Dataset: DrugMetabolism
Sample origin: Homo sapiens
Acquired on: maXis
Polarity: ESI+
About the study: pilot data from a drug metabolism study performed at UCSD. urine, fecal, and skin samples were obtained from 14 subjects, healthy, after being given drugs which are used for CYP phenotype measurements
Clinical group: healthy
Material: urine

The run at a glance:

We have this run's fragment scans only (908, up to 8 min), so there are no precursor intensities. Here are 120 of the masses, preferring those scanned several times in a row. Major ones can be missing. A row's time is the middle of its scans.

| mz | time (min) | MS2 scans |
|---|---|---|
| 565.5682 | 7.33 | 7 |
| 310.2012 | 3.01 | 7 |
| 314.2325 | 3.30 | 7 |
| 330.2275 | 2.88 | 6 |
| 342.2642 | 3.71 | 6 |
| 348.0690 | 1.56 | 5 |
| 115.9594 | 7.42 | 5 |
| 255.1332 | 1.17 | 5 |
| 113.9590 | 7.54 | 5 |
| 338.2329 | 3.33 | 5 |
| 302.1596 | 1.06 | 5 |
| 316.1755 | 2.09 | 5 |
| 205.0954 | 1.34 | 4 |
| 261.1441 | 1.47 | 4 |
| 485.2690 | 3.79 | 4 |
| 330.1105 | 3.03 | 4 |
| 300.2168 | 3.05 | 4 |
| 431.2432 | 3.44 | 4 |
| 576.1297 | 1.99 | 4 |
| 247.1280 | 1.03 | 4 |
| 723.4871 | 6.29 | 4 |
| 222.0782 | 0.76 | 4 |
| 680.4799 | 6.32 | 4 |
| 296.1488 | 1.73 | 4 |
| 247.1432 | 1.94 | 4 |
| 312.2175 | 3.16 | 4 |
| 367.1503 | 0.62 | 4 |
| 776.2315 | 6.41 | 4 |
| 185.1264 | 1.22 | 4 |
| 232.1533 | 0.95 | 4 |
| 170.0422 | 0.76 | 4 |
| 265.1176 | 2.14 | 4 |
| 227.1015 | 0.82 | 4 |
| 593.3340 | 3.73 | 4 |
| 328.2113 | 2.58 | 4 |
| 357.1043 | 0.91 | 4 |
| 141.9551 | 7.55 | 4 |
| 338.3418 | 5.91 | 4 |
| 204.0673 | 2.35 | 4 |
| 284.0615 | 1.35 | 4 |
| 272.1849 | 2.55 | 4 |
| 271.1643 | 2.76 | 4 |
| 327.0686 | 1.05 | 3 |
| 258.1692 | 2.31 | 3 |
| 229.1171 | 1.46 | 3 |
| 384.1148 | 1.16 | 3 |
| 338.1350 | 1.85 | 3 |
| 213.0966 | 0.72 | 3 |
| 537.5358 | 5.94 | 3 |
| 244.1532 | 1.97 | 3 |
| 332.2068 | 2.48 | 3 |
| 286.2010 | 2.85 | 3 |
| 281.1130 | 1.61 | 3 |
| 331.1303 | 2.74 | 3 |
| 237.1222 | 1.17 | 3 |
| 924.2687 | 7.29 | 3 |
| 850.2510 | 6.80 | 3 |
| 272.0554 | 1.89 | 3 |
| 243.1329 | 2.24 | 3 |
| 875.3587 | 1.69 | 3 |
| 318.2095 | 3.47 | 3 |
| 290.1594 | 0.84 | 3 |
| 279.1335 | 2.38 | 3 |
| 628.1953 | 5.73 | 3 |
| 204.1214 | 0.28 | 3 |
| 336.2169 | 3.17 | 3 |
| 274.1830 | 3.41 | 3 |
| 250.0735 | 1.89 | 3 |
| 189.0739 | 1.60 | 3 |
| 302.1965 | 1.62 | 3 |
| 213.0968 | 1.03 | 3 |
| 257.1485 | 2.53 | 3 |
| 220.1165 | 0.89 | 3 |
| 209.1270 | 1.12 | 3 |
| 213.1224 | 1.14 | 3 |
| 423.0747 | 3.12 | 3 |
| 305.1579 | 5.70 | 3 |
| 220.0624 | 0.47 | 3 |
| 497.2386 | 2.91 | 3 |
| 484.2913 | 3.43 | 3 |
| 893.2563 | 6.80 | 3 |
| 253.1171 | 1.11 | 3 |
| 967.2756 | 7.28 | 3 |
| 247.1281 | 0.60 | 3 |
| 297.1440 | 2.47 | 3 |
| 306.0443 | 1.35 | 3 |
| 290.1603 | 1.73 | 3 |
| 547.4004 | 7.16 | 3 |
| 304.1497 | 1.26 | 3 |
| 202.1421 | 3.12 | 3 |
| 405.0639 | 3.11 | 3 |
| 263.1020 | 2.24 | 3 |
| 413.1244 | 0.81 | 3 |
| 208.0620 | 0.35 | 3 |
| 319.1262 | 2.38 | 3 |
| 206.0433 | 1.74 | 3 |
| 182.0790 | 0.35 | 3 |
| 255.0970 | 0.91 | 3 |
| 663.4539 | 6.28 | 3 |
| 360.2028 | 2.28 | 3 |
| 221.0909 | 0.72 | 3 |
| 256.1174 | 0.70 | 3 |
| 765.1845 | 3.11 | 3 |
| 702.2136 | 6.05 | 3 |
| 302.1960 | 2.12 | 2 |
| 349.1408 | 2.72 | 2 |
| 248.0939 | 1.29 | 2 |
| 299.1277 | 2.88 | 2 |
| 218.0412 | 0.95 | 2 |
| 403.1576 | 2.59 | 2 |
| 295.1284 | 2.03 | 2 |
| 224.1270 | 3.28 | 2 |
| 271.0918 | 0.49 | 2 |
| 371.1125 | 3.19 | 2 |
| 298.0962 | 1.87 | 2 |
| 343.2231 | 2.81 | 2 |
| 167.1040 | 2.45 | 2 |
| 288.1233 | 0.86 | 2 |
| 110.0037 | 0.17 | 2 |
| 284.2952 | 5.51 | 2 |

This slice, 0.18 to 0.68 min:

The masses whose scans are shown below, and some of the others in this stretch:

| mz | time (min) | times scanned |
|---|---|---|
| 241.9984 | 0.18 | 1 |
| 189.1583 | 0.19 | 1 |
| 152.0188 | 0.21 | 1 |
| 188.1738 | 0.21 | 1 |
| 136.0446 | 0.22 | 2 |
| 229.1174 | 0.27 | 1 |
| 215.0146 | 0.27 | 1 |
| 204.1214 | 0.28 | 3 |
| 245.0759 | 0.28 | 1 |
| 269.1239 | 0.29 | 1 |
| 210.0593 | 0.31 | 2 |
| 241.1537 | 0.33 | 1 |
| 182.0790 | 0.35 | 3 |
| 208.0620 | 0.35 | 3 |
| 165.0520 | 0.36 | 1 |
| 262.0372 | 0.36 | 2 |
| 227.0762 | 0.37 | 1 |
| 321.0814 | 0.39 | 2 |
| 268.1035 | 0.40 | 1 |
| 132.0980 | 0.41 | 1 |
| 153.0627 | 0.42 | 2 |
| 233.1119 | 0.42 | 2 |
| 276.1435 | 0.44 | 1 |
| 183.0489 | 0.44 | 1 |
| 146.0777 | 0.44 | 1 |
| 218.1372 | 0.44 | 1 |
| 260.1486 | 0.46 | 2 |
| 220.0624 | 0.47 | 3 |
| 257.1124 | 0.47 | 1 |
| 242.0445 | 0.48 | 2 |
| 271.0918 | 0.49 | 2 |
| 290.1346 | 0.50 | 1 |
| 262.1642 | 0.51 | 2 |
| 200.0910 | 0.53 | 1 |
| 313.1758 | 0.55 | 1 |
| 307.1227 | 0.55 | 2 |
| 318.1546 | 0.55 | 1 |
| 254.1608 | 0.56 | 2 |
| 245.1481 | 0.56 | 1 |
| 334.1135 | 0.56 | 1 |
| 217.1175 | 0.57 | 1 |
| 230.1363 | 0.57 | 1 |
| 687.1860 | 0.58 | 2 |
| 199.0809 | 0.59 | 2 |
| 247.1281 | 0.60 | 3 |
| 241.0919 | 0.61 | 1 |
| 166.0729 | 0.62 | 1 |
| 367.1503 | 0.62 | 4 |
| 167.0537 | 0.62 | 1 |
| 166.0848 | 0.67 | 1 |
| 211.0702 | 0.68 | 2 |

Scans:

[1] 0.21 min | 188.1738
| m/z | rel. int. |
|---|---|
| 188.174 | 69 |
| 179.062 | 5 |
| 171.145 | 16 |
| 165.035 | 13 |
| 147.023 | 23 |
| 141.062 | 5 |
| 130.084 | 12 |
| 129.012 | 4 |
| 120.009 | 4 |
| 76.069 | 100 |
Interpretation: Best ion formula, uncertain: C9H22N3O+. This scan alone may not settle the call. Some main peaks are unassigned, so the spectrum may be mixed.

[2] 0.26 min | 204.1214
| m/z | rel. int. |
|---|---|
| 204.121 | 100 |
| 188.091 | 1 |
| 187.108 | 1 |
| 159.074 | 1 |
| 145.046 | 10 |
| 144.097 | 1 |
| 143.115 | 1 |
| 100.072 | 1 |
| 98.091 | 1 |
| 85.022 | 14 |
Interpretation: The ion is C9H18NO4+. This scan alone may not settle the call.

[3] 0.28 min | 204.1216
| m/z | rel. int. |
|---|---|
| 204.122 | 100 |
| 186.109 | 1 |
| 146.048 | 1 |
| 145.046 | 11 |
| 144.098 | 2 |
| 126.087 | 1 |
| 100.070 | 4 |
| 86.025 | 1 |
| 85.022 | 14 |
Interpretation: The ion is C9H18NO4+.

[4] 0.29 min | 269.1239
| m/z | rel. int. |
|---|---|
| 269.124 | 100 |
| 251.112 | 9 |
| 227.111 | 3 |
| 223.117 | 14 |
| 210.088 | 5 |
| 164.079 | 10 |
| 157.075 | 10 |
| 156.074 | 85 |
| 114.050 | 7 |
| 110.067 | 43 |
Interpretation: Best ion formula, uncertain: C11H17N4O4+. This scan alone may not settle the call. Some main peaks are unassigned, so the spectrum may be mixed.

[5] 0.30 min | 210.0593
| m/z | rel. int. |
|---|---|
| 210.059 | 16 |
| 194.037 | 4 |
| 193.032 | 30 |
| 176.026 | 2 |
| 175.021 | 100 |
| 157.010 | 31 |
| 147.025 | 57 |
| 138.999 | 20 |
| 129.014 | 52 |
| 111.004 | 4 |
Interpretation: Best ion formula, uncertain: C6H12NO7+. Another ion of the same compound would help confirm this. Some main peaks are unassigned, so the spectrum may be mixed.

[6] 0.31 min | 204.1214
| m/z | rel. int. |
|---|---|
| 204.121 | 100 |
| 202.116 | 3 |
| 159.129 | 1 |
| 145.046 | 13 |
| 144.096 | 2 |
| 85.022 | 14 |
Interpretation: The ion is C9H18NO4+. This scan alone may not settle the call.

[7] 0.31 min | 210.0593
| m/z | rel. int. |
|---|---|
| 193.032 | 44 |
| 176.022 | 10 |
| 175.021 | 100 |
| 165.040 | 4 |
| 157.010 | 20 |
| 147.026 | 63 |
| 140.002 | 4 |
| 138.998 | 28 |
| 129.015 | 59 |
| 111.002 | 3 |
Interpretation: Precursor loses NH3 to 193.032, H2O + NH3 to 175.021. Formula: undetermined. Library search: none.

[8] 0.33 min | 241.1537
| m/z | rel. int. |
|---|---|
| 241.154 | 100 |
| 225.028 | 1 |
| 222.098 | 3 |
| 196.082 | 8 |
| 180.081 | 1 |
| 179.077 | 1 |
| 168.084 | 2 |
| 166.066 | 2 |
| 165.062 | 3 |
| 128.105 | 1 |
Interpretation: Best ion formula, uncertain: C12H21N2O3+.

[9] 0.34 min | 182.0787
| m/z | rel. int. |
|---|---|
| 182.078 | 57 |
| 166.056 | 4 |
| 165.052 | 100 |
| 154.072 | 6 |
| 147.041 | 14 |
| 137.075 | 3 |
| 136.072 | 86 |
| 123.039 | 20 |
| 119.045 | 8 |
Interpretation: Best ion formula, uncertain: C7H13NNaO3+. This scan alone may not settle the call.
Peak assignments:
- 119.045: C6H8NaO+
- 123.039: C5H8NaO2+
- 136.072: C6H11NNaO+
- 165.052: C7H10NaO3+
- 182.078: C7H13NNaO3+ precursor

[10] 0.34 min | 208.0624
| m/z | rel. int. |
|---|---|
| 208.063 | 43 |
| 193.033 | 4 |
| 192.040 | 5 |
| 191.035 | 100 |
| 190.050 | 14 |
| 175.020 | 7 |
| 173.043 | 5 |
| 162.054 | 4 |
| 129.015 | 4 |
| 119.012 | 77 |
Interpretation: The ion is C7H14NO4S+.
Peak assignments:
- 191.035: C7H11O4S+
- 208.063: C7H14NO4S+ precursor

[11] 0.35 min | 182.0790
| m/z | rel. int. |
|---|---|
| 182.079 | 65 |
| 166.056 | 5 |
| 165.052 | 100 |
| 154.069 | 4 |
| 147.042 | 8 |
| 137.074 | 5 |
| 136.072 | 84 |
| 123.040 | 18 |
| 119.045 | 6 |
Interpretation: Best ion formula, uncertain: C9H12NO3+. This scan alone may not settle the call.

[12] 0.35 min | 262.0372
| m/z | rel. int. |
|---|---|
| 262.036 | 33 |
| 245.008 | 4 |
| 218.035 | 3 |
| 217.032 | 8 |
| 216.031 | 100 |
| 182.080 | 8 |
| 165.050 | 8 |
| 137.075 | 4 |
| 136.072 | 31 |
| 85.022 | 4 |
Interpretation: [M+H]+ of C9H11NO6S, probably tyrosine O-sulfate, NC(Cc1ccc(OS(=O)(=O)O)cc1)C(=O)O.
Possible structures for C9H11NO6S [M+H]+ (probability):
- tyrosine O-sulfate, NC(Cc1ccc(OS(=O)(=O)O)cc1)C(=O)O: 73%
- none of these: 27%
Peak assignments:
- 182.080: C9H12NO3+ (*Oc1ccc(CC(N)C(=O)O)cc1)
- 216.031: C8H10NO4S+
- 262.036: C9H12NO6S+ precursor

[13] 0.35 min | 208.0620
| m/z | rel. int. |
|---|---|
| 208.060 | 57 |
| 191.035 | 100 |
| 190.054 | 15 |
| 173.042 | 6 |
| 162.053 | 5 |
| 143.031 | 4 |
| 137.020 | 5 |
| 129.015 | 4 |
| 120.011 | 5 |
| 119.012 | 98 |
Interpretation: Precursor loses NH3 to 191.035. Ranked ion formulas (unconfirmed): C10H10NO4+ 0.84; C7H14NO4S+ 0.16. If right, neutral C10H9NO4, [M+H]+. Assuming C10H10NO4+: peaks explained: 191.035 C10H7O4+, 162.053 C9H8NO2+. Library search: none.

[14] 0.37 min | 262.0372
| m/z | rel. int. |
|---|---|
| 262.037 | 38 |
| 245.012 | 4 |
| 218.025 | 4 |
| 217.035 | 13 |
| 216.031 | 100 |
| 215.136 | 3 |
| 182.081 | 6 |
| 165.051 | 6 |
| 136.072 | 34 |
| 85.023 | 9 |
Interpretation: [M+H]+ of C9H11NO6S, probably tyrosine O-sulfate, NC(Cc1ccc(OS(=O)(=O)O)cc1)C(=O)O.
Possible structures for C9H11NO6S [M+H]+ (probability):
- tyrosine O-sulfate, NC(Cc1ccc(OS(=O)(=O)O)cc1)C(=O)O: 72%
- none of these: 28%
Peak assignments:
- 182.081: C9H12NO3+ (*Oc1ccc(CC(N)C(=O)O)cc1)
- 216.031: C8H10NO4S+
- 262.037: C9H12NO6S+ precursor

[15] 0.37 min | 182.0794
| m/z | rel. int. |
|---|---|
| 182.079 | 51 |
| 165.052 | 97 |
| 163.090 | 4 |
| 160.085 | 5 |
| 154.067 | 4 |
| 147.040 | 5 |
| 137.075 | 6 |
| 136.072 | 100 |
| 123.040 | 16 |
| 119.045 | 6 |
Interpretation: The ion is C9H12NO3+. This scan alone may not settle the call.

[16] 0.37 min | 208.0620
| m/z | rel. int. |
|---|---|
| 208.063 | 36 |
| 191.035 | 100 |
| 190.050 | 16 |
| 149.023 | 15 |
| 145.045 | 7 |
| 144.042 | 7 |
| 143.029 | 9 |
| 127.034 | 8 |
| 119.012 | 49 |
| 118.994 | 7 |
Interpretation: The ion is C7H14NO4S+. This scan alone may not settle the call.
Peak assignments:
- 191.035: C7H11O4S+
- 208.063: C7H14NO4S+ precursor

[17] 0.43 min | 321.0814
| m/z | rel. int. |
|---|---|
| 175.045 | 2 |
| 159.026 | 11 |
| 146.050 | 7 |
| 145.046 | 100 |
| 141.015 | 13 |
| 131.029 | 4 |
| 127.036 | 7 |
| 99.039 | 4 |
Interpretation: C12H17O10+; most likely C12H16O10 as [M+H]+. No structure assigned. Some main peaks are unassigned, so the spectrum may be mixed.

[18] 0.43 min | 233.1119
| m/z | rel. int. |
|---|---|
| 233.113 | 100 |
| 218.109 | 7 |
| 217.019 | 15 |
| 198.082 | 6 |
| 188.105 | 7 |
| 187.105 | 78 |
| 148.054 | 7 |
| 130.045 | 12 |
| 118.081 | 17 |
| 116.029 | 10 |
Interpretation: C9H17N2O5+; most likely C9H16N2O5 as [M+H]+. No structure assigned. This scan alone may not settle the call.
Peak assignments:
- 187.105: C8H15N2O3+
- 233.113: C9H17N2O5+ precursor

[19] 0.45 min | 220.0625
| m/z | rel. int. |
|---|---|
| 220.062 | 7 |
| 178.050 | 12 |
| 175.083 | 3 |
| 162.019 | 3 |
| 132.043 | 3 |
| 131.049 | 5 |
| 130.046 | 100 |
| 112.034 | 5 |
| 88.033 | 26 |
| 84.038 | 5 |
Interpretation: The ion is C8H14NO4S+. This scan alone may not settle the call.

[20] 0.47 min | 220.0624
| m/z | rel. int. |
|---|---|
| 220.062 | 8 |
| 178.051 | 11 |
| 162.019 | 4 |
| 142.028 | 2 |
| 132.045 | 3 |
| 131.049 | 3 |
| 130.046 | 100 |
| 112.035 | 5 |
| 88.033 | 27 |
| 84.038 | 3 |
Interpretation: The ion is C8H14NO4S+. This scan alone may not settle the call.

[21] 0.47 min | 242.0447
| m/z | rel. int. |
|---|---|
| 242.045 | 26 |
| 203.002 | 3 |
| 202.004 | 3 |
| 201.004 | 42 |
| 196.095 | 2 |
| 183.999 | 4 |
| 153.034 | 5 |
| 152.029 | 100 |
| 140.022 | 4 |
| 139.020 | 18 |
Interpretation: C8H13NNaO4S+; most likely C8H13NO4S as [M+Na]+. No structure assigned.
Possible structures for C8H13NO4S [M+Na]+ (probability):
- N-acetylalliin, C=CCS(=O)CC(NC(C)=O)C(=O)O: 12%
- none of these: 88%
Peak assignments:
- 139.020: C7H7OS+
- 242.045: C8H13NNaO4S+ precursor

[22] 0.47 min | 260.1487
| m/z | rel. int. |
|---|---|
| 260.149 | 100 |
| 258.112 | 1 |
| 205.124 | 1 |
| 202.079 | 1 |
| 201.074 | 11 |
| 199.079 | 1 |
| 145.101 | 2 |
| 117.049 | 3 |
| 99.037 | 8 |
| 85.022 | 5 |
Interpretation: Best ion formula, uncertain: C12H22NO5+. This scan alone may not settle the call.

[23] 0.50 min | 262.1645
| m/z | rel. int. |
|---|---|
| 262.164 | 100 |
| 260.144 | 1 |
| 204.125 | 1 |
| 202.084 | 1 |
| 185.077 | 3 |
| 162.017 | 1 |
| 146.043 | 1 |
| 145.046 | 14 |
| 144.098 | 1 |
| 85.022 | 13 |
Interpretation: Best ion formula, uncertain: C12H24NO5+.

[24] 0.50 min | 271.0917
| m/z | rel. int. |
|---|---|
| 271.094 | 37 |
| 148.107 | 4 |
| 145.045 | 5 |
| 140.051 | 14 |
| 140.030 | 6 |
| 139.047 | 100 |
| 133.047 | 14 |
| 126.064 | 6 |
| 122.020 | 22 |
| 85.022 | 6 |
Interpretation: C11H15N2O6+; most likely C11H14N2O6 as [M+H]+. No structure assigned. This scan alone may not settle the call.
Possible structures for C11H14N2O6 [M+H]+ (probability):
- 1 Beta-ribofuranosylpyridin-4-one 3-carboxamide, NC(=O)c1cn(C2OC(CO)C(O)C2O)ccc1=O: 13%
- NC(=O)c1cccn(C2OC(CO)C(O)C2O)c1=O: 5%
- none of these: 82%

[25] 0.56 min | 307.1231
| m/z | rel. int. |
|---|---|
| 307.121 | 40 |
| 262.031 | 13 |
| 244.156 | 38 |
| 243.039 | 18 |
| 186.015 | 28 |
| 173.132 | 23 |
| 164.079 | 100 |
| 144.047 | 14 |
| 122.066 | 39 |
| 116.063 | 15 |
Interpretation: The ion is C14H19N4O2S+. This scan alone may not settle the call.

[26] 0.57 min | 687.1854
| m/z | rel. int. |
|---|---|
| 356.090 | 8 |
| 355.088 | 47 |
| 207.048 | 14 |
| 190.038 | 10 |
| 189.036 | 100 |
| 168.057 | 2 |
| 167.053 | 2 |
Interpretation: Ranked ion formulas (unconfirmed): C31H36NaO16+ 0.31. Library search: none.

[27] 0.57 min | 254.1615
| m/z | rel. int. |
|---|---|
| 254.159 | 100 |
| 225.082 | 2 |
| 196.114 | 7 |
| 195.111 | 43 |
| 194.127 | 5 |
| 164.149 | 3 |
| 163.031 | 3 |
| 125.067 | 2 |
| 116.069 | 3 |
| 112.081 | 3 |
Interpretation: [M+H]+ of C11H19N5O2; a weak lead is Verpacamide A, NC(N)=NCCCC1NC(=O)C2CCCN2C1=O or something close to it. Likely class: Carboxylic acids and derivatives. This scan alone may not settle the call.
Peak assignments:
- 194.127: C10H16N3O+
- 195.111: C10H15N2O2+
- 254.159: C11H20N5O2+ precursor

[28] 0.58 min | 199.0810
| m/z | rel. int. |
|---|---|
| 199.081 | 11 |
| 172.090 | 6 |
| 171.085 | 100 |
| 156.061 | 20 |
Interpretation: C7H11N4O3+; most likely C7H10N4O3 as [M+H]+. No structure assigned. This scan alone may not settle the call.
Peak assignments:
- 171.085: C6H11N4O2+
- 199.081: C7H11N4O3+ precursor

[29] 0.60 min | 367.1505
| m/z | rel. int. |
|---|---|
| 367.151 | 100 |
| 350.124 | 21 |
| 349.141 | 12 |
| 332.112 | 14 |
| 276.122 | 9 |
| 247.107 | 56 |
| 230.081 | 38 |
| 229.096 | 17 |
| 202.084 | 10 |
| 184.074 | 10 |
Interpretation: [M+H]+ of C17H22N2O7; probably 1-beta-D-Glucopyranosyl-L-tryptophan, NC(Cc1cn(C2OC(CO)C(O)C(O)C2O)c2ccccc12)C(=O)O or a near isomer.
Peak assignments:
- 202.084: C12H12NO2+
- 229.096: C13H13N2O2+
- 230.081: C13H12NO3+
- 247.107: C13H15N2O3+
- 276.122: C15H18NO4+
- 332.112: C17H18NO6+
- 349.141: C17H21N2O6+
- 350.124: C17H20NO7+
- 367.151: C17H23N2O7+ precursor

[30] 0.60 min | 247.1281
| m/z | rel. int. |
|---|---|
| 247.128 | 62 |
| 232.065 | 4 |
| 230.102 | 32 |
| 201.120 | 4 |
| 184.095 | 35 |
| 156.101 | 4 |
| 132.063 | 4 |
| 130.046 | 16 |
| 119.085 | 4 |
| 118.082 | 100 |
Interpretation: The ion is C10H19N2O5+.

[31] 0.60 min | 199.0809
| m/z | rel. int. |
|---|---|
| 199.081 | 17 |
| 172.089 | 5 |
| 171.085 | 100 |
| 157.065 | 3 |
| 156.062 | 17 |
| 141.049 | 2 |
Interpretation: C7H11N4O3+; most likely C7H10N4O3 as [M+H]+. No structure assigned.
Peak assignments:
- 171.085: C6H11N4O2+
- 199.081: C7H11N4O3+ precursor

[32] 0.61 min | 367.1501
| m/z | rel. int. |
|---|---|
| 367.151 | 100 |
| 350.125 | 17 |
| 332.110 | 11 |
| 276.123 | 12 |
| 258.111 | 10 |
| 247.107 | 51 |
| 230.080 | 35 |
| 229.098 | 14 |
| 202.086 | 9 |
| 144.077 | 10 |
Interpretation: [M+H]+ of C17H22N2O7; a weak lead is Tryptophan 2-C-mannoside, NC(Cc1c(C2OC(CO)C(O)C(O)C2O)[nH]c2ccccc12)C(=O)O or something close to it.
Possible structures for C17H22N2O7 [M+H]+ (probability):
- Tryptophan 2-C-mannoside, NC(Cc1c(C2OC(CO)C(O)C(O)C2O)[nH]c2ccccc12)C(=O)O: 41%
- O=C(O)C1Cc2c([nH]c3ccccc23)C(C(O)C(O)C(O)C(O)CO)N1: 9%
- none of these: 50%
Peak assignments:
- 202.086: C12H12NO2+
- 229.098: C13H13N2O2+
- 230.080: C13H12NO3+
- 247.107: C13H15N2O3+
- 258.111: C15H16NO3+
- 276.123: C15H18NO4+
- 332.110: C17H18NO6+
- 350.125: C17H20NO7+
- 367.151: C17H23N2O7+ precursor

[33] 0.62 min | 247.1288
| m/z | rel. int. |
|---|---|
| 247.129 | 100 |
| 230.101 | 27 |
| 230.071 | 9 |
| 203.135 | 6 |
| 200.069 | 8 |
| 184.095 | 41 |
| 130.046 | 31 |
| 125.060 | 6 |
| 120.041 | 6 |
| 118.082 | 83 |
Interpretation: C10H19N2O5+; most likely C10H18N2O5 as [M+H]+. No structure assigned.

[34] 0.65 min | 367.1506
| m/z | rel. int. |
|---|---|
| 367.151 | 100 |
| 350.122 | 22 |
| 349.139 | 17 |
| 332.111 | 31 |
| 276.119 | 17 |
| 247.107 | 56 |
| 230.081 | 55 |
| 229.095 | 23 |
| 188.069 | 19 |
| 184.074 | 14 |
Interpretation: [M+H]+ of C17H22N2O7; a weak lead is Tryptophan 2-C-mannoside, NC(Cc1c(C2OC(CO)C(O)C(O)C2O)[nH]c2ccccc12)C(=O)O or something close to it.
Possible structures for C17H22N2O7 [M+H]+ (probability):
- Tryptophan 2-C-mannoside, NC(Cc1c(C2OC(CO)C(O)C(O)C2O)[nH]c2ccccc12)C(=O)O: 40%
- O=C(O)C1Cc2c([nH]c3ccccc23)C(C(O)C(O)C(O)C(O)CO)N1: 9%
- none of these: 51%
Peak assignments:
- 188.069: C11H10NO2+
- 229.095: C13H13N2O2+
- 230.081: C13H12NO3+
- 247.107: C13H15N2O3+
- 332.111: C17H18NO6+
- 349.139: C17H21N2O6+
- 350.122: C17H20NO7+
- 367.151: C17H23N2O7+ precursor

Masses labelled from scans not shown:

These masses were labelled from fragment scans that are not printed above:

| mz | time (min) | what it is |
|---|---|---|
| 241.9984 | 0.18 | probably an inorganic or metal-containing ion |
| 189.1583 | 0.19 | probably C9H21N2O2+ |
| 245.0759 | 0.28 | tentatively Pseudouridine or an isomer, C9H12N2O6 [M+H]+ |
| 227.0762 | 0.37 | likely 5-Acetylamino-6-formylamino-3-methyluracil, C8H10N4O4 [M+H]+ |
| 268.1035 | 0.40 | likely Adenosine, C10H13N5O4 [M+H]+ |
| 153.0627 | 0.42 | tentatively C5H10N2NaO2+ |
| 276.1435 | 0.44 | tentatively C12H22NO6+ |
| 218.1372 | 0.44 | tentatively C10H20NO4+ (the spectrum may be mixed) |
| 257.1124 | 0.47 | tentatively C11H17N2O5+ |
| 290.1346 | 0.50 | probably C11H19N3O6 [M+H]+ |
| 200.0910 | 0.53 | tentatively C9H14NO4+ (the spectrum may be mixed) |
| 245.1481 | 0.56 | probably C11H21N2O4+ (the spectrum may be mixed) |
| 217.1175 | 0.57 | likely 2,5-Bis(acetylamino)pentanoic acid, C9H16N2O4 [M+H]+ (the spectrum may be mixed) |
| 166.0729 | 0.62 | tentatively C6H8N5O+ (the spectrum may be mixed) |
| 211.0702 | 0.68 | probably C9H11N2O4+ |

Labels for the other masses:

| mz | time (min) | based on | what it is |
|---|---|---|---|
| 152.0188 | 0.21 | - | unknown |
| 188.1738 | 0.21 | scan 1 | tentatively C9H22N3O+ (the spectrum may be mixed) |
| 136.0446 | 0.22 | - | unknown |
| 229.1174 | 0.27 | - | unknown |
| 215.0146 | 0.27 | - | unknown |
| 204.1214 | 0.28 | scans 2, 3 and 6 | probably C9H18NO4+ |
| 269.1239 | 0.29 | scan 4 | tentatively C11H17N4O4+ (the spectrum may be mixed) |
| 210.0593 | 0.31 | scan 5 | tentatively C6H12NO7+ (the spectrum may be mixed) |
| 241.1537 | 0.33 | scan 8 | tentatively C12H21N2O3+ |
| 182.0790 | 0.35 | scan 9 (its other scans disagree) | tentatively C7H13NNaO3+ |
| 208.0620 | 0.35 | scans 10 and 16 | C7H14NO4S+ |
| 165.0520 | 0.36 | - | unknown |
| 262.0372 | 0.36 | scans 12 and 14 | likely tyrosine O-sulfate, C9H11NO6S [M+H]+ |
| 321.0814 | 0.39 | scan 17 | probably C12H16O10 [M+H]+ (the spectrum may be mixed) |
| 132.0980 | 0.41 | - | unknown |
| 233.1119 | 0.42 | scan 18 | probably C9H16N2O5 [M+H]+ |
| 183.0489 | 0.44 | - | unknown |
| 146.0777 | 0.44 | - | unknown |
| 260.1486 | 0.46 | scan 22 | tentatively C12H22NO5+ |
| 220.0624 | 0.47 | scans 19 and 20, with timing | probably [M+H]+ of the molecule that gives 242.0445 (C8H13NO4S) |
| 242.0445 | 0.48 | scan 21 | probably C8H13NO4S [M+Na]+ |
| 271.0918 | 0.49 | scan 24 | probably C11H14N2O6 [M+H]+ |
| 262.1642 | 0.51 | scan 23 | tentatively C12H24NO5+ |
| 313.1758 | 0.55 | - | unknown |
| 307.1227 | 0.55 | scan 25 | probably C14H19N4O2S+ |
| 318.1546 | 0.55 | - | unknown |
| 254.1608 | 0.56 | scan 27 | tentatively Verpacamide A or an isomer, C11H19N5O2 [M+H]+ |
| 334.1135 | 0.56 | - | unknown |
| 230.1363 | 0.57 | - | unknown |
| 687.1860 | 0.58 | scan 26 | unknown |
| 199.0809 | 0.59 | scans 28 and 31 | probably C7H10N4O3 [M+H]+ |
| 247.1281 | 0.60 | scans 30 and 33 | probably C10H18N2O5 [M+H]+ |
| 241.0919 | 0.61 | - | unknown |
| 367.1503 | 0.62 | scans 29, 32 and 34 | likely 1-beta-D-Glucopyranosyl-L-tryptophan or an isomer, C17H22N2O7 [M+H]+ |
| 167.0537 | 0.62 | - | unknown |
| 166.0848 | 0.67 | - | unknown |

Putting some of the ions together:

- At 0.48 min, 2 masses probably come from one molecule, C8H13NO4S: 242.0445 [M+Na]+ and 220.0624 [M+H]+.